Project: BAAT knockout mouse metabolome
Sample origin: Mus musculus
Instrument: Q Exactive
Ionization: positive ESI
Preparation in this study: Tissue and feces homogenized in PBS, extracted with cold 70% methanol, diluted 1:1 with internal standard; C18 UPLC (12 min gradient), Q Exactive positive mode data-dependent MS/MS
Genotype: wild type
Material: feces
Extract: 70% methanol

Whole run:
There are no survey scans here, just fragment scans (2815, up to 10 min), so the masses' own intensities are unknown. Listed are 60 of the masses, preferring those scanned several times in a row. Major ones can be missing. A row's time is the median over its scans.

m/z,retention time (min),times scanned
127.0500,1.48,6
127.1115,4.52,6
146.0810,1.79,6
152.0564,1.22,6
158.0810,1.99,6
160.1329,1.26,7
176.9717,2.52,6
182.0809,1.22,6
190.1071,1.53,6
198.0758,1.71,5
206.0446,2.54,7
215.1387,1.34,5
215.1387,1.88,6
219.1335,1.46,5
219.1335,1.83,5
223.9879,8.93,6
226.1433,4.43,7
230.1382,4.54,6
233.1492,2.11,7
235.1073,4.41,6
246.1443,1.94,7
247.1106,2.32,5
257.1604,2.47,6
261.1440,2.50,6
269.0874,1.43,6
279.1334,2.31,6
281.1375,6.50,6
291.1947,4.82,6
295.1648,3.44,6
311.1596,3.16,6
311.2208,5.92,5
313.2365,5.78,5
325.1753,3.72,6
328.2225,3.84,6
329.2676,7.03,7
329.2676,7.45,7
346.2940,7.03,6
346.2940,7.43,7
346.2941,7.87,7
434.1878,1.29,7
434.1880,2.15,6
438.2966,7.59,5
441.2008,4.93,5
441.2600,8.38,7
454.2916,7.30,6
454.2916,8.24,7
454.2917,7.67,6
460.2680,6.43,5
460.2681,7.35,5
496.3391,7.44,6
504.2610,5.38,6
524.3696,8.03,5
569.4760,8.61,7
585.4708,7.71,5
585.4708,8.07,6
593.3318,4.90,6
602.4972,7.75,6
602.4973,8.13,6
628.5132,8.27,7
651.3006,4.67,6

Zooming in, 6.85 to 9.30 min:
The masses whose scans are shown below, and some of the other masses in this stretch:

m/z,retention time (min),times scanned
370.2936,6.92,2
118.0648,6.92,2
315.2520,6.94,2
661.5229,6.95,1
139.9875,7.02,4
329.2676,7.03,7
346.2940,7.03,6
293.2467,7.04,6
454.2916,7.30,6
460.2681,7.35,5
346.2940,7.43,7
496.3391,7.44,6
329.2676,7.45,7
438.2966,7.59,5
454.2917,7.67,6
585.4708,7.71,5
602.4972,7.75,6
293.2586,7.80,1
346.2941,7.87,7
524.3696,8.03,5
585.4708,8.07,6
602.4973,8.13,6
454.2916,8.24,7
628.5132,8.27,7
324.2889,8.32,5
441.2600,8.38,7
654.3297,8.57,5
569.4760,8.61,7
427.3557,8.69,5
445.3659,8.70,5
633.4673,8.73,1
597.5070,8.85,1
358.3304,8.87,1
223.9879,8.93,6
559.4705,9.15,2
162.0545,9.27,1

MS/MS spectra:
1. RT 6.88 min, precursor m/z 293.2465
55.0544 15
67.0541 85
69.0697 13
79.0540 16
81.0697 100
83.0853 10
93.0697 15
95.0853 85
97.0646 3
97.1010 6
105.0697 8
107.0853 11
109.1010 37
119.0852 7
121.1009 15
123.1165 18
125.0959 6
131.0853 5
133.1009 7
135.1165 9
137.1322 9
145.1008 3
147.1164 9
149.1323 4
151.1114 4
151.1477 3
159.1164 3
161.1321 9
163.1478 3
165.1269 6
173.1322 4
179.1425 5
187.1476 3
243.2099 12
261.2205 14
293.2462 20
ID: A weak lead: FA 18:3 methyl ester, C19H32O2, [M+H]+. Confidence 0.59.
Fragment ions: m/z 293.2462 C19H33O2+ precursor; m/z 261.2205 C18H29O+ (loss of CH4O); m/z 243.2099 C18H27+; m/z 179.1425 C12H19O+ (loss of C7H14O); m/z 165.1269 C11H17O+ (loss of C8H16O); m/z 161.1321 C12H17+ (loss of C7H16O2); m/z 147.1164 C11H15+ (loss of C8H18O2); m/z 137.1322 C10H17+ (loss of C9H16O2); m/z 135.1165 C10H15+ (loss of C9H18O2); m/z 133.1009 C10H13+ (loss of C9H20O2); m/z 131.0853 C10H11+; m/z 125.0959 C8H13O+ (loss of C11H20O); m/z 123.1165 C9H15+ (loss of C10H18O2); m/z 121.1009 C9H13+ (loss of C10H20O2); m/z 119.0852 C9H11+ (loss of C10H22O2); m/z 109.1010 C8H13+ (loss of C11H20O2); m/z 107.0853 C8H11+ (loss of C11H22O2); m/z 105.0697 C8H9+ (loss of C11H24O2); m/z 97.1010 C7H13+ (loss of C12H20O2); m/z 95.0853 C7H11+ (loss of C12H22O2); m/z 93.0697 C7H9+; m/z 83.0853 C6H11+; m/z 81.0697 C6H9+; m/z 79.0540 C6H7+; m/z 69.0697 C5H9+; m/z 67.0541 C5H7+; m/z 55.0544 C4H7+

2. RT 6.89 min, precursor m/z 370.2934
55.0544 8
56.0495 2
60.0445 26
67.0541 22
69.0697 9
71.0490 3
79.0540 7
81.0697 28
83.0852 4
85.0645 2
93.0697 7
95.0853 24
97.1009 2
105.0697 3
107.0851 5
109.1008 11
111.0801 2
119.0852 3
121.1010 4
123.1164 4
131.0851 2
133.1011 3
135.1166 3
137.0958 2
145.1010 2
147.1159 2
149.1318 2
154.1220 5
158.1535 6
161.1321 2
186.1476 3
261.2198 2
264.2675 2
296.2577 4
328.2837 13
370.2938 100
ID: Tentative composition C21H40NO4+. Confidence 0.57.
Fragment ions: m/z 370.2938 C21H40NO4+ precursor; m/z 328.2837 C19H38NO3+ (loss of C2H2O); m/z 296.2577 C18H34NO2+ (loss of C3H6O2); m/z 264.2675 C18H34N+ (loss of C3H6O4); m/z 261.2198 C18H29O+; m/z 186.1476 C10H20NO2+ (loss of C11H20O2); m/z 161.1321 C12H17+; m/z 158.1535 C9H20NO+; m/z 154.1220 C9H16NO+; m/z 149.1318 C11H17+; m/z 147.1159 C11H15+; m/z 145.1010 C11H13+; m/z 137.0958 C9H13O+; m/z 135.1166 C10H15+; m/z 133.1011 C10H13+; m/z 131.0851 C10H11+; m/z 123.1164 C9H15+; m/z 121.1010 C9H13+; m/z 119.0852 C9H11+; m/z 111.0801 C7H11O+; m/z 109.1008 C8H13+; m/z 107.0851 C8H11+; m/z 105.0697 C8H9+; m/z 97.1009 C7H13+; m/z 95.0853 C7H11+; m/z 93.0697 C7H9+; m/z 85.0645 C5H9O+; m/z 83.0852 C6H11+; m/z 81.0697 C6H9+; m/z 79.0540 C6H7+; m/z 71.0490 C4H7O+; m/z 69.0697 C5H9+; m/z 67.0541 C5H7+; m/z 60.0445 C2H6NO+; m/z 56.0495 C3H6N+; m/z 55.0544 C4H7+

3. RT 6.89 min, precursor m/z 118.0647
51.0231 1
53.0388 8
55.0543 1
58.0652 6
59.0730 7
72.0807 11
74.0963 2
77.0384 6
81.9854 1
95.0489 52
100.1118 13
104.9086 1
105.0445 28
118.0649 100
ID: Tentative composition C8H8N+.

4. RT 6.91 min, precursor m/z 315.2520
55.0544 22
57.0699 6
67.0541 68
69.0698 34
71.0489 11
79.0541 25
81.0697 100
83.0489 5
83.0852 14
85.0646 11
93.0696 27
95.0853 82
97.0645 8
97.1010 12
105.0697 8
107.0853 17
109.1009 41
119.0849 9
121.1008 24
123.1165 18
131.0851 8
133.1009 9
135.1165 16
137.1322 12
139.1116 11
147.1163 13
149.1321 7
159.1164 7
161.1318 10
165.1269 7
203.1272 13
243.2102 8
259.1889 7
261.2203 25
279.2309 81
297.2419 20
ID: A weak lead: FA 18:1;O2, C18H34O4, [M+H]+. Confidence 0.55.
Fragment ions: m/z 297.2419 C18H33O3+ (loss of H2O); m/z 279.2309 C18H31O2+ (loss of 2 H2O); m/z 261.2203 C18H29O+ (loss of 3 H2O); m/z 259.1889 C14H27O4+ (loss of C4H8); m/z 243.2102 C18H27+; m/z 203.1272 C10H19O4+ (loss of C8H16); m/z 165.1269 C11H17O+; m/z 161.1318 C12H17+; m/z 159.1164 C12H15+; m/z 149.1321 C11H17+; m/z 147.1163 C11H15+; m/z 139.1116 C9H15O+ (loss of C9H20O3); m/z 137.1322 C10H17+ (loss of C8H18O4); m/z 135.1165 C10H15+; m/z 133.1009 C10H13+; m/z 131.0851 C10H11+; m/z 123.1165 C9H15+ (loss of C9H20O4); m/z 121.1008 C9H13+; m/z 119.0849 C9H11+; m/z 109.1009 C8H13+; m/z 107.0853 C8H11+; m/z 105.0697 C8H9+; m/z 97.1010 C7H13+; m/z 97.0645 C6H9O+; m/z 95.0853 C7H11+; m/z 93.0696 C7H9+; m/z 85.0646 C5H9O+; m/z 83.0852 C6H11+; m/z 83.0489 C5H7O+; m/z 81.0697 C6H9+; m/z 79.0541 C6H7+; m/z 71.0489 C4H7O+; m/z 69.0698 C5H9+; m/z 67.0541 C5H7+; m/z 57.0699 C4H9+; m/z 55.0544 C4H7+

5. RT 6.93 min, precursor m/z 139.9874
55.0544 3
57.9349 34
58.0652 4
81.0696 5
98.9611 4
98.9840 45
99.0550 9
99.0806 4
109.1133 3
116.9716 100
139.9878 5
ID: Reads as inorganic or metal-containing ion. This scan alone may not settle the call. Confidence 0.78.

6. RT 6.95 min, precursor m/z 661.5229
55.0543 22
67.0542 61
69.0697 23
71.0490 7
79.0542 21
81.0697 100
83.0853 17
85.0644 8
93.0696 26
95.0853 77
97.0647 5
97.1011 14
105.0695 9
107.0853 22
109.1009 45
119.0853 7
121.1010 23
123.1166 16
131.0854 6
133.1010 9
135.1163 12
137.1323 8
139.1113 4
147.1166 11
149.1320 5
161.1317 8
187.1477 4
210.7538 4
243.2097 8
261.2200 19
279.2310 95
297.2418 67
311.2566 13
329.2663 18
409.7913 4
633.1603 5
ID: Tentative composition C37H73O9+. Another ion of the same compound would help confirm this. Confidence 0.62.
Fragment ions: m/z 311.2566 C19H35O3+; m/z 297.2418 C18H33O3+; m/z 279.2310 C18H31O2+; m/z 261.2200 C18H29O+; m/z 243.2097 C18H27+; m/z 187.1477 C14H19+; m/z 161.1317 C12H17+; m/z 149.1320 C11H17+; m/z 147.1166 C11H15+; m/z 139.1113 C9H15O+; m/z 137.1323 C10H17+; m/z 135.1163 C10H15+; m/z 133.1010 C10H13+; m/z 131.0854 C10H11+; m/z 123.1166 C9H15+; m/z 121.1010 C9H13+; m/z 119.0853 C9H11+; m/z 109.1009 C8H13+; m/z 107.0853 C8H11+; m/z 105.0695 C8H9+; m/z 97.1011 C7H13+; m/z 97.0647 C6H9O+; m/z 95.0853 C7H11+; m/z 93.0696 C7H9+; m/z 85.0644 C5H9O+; m/z 83.0853 C6H11+; m/z 81.0697 C6H9+; m/z 79.0542 C6H7+; m/z 71.0490 C4H7O+; m/z 69.0697 C5H9+; m/z 67.0542 C5H7+; m/z 55.0543 C4H7+

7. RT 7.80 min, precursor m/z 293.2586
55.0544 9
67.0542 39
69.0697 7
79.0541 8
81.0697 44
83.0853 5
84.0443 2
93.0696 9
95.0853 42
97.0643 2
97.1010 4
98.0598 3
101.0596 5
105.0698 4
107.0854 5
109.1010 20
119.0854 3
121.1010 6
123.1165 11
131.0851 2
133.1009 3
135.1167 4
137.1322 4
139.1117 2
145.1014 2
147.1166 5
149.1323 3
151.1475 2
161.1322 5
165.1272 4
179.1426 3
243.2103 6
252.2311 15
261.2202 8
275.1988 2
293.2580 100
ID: Ranked ion formulas (unconfirmed): C18H33N2O+, score 0.41. Fragments with one fitting formula: 165.1272 C11H17O+, 161.1322 C12H17+, 149.1323 C11H17+, 147.1166 C11H15+, 137.1322 C10H17+, 135.1167 C10H15+, 133.1009 C10H13+, 123.1165 C9H15+, 121.1010 C9H13+, 119.0854 C9H11+, 109.1010 C8H13+, 107.0854 C8H11+, 105.0698 C8H9+, 98.0598 C5H8NO+, 97.1010 C7H13+, 95.0853 C7H11+, 93.0696 C7H9+, 84.0443 C4H6NO+, 83.0853 C6H11+, 81.0697 C6H9+, 79.0541 C6H7+, 69.0697 C5H9+, 67.0542 C5H7+, 55.0544 C4H7+.

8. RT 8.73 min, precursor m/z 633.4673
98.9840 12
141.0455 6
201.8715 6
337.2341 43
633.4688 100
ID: Tentative composition C36H66NaO7+. Confidence 0.84.
Fragment ions: m/z 633.4688 C36H66NaO7+ precursor; m/z 337.2341 C18H34NaO4+

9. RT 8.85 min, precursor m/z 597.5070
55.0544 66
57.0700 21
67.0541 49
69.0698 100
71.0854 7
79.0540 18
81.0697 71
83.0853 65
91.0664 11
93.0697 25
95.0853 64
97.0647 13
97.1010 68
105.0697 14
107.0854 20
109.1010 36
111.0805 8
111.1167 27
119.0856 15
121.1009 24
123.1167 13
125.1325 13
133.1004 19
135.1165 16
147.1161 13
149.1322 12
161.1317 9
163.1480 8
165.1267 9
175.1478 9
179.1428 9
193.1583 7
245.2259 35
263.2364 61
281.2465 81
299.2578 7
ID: Tentative composition C36H69O6+. Confidence 0.80.
Fragment ions: m/z 299.2578 C18H35O3+; m/z 281.2465 C18H33O2+; m/z 263.2364 C18H31O+; m/z 245.2259 C18H29+; m/z 193.1583 C13H21O+; m/z 179.1428 C12H19O+; m/z 175.1478 C13H19+; m/z 165.1267 C11H17O+; m/z 163.1480 C12H19+; m/z 161.1317 C12H17+; m/z 149.1322 C11H17+; m/z 147.1161 C11H15+; m/z 135.1165 C10H15+; m/z 133.1004 C10H13+; m/z 125.1325 C9H17+; m/z 123.1167 C9H15+; m/z 121.1009 C9H13+; m/z 119.0856 C9H11+; m/z 111.1167 C8H15+; m/z 111.0805 C7H11O+; m/z 109.1010 C8H13+; m/z 107.0854 C8H11+; m/z 105.0697 C8H9+; m/z 97.1010 C7H13+; m/z 97.0647 C6H9O+; m/z 95.0853 C7H11+; m/z 93.0697 C7H9+; m/z 83.0853 C6H11+; m/z 81.0697 C6H9+; m/z 79.0540 C6H7+; m/z 71.0854 C5H11+; m/z 69.0698 C5H9+; m/z 67.0541 C5H7+; m/z 57.0700 C4H9+; m/z 55.0544 C4H7+

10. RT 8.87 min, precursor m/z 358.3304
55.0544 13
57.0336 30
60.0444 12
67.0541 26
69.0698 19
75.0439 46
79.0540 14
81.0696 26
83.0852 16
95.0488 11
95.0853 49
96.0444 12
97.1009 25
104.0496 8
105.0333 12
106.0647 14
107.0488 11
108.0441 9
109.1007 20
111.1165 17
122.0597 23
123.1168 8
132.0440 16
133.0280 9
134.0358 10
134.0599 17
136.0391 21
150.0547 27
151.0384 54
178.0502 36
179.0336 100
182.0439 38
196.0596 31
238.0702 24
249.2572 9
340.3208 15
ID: Tentative composition C21H44NO3+.

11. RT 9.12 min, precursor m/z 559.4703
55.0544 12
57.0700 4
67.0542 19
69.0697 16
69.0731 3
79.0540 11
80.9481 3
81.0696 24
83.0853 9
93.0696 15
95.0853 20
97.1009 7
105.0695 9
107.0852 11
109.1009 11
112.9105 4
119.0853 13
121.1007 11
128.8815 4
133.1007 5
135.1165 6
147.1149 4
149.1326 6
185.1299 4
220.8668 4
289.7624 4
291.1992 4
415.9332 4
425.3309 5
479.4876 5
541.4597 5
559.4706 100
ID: Tentative composition C36H63O4+. This scan alone may not settle the call. Confidence 0.73.
Fragment ions: m/z 559.4706 C36H63O4+ precursor; m/z 541.4597 C36H61O3+ (loss of H2O); m/z 149.1326 C11H17+; m/z 135.1165 C10H15+; m/z 133.1007 C10H13+; m/z 121.1007 C9H13+; m/z 119.0853 C9H11+; m/z 109.1009 C8H13+; m/z 107.0852 C8H11+; m/z 105.0695 C8H9+; m/z 97.1009 C7H13+; m/z 95.0853 C7H11+; m/z 93.0696 C7H9+; m/z 83.0853 C6H11+; m/z 81.0696 C6H9+; m/z 79.0540 C6H7+; m/z 69.0697 C5H9+; m/z 67.0542 C5H7+; m/z 57.0700 C4H9+; m/z 55.0544 C4H7+

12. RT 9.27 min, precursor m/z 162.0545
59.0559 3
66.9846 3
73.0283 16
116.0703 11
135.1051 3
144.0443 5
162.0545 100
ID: Ion C9H8NO2+, likely [M+H]+ of C9H7NO2; structure open. This scan alone may not settle the call. Confidence 0.72.
Fragment ions: m/z 162.0545 C9H8NO2+ precursor; m/z 144.0443 C9H6NO+ (loss of H2O); m/z 73.0283 C3H5O2+ (loss of C6H3N)

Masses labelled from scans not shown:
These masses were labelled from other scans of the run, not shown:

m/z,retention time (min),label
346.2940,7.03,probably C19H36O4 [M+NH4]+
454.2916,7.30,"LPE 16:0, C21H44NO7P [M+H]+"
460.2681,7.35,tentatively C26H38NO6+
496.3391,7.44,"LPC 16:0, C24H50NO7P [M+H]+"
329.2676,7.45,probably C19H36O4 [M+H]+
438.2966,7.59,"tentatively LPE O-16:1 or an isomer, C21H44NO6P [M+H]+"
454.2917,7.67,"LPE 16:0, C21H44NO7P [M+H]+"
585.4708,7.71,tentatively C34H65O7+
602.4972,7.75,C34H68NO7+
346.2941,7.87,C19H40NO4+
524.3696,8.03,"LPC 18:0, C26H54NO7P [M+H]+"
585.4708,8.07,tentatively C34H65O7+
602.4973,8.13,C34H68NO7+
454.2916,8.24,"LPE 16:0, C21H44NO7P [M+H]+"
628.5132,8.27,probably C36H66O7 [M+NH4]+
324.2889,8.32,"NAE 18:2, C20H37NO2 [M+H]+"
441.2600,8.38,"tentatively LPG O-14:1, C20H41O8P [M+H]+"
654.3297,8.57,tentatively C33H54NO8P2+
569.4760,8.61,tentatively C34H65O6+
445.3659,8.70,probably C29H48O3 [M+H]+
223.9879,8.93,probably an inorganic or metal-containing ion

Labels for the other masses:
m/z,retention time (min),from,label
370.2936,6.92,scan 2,tentatively C21H40NO4+
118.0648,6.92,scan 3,tentatively C8H8N+
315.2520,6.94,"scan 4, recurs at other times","tentatively FA 18:1;O2, C18H34O4 [M+H]+ (perhaps background, or a peak's tail)"
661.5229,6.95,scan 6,tentatively C37H73O9+
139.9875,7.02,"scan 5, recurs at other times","probably an inorganic or metal-containing ion (perhaps background, or a peak's tail)"
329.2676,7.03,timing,probably [M+H]+ of the molecule that gives 346.2940 (C19H36O4)
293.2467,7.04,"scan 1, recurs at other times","tentatively FA 18:3 methyl ester, C19H32O2 [M+H]+ (perhaps background, or a peak's tail)"
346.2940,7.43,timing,probably [M+NH4]+ of the molecule that gives 329.2676 (C19H36O4)
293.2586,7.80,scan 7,not assigned
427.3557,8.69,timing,probably [M+H-H2O]+ of the molecule that gives 445.3659 (C29H48O3)
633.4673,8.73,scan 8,tentatively C36H66NaO7+
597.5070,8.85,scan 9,tentatively C36H69O6+
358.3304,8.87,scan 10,tentatively C21H44NO3+
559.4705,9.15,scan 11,tentatively C36H63O4+
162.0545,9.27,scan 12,probably C9H7NO2 [M+H]+

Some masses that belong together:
- At 7.03 min, 2 masses probably come from one molecule, C19H36O4: 346.2940 [M+NH4]+ and 329.2676 [M+H]+.
- At 7.45 min, 2 masses probably come from one molecule, C19H36O4: 329.2676 [M+H]+ and 346.2940 [M+NH4]+.
- At 8.70 min, 2 masses probably come from one molecule, C29H48O3: 445.3659 [M+H]+ and 427.3557 [M+H-H2O]+.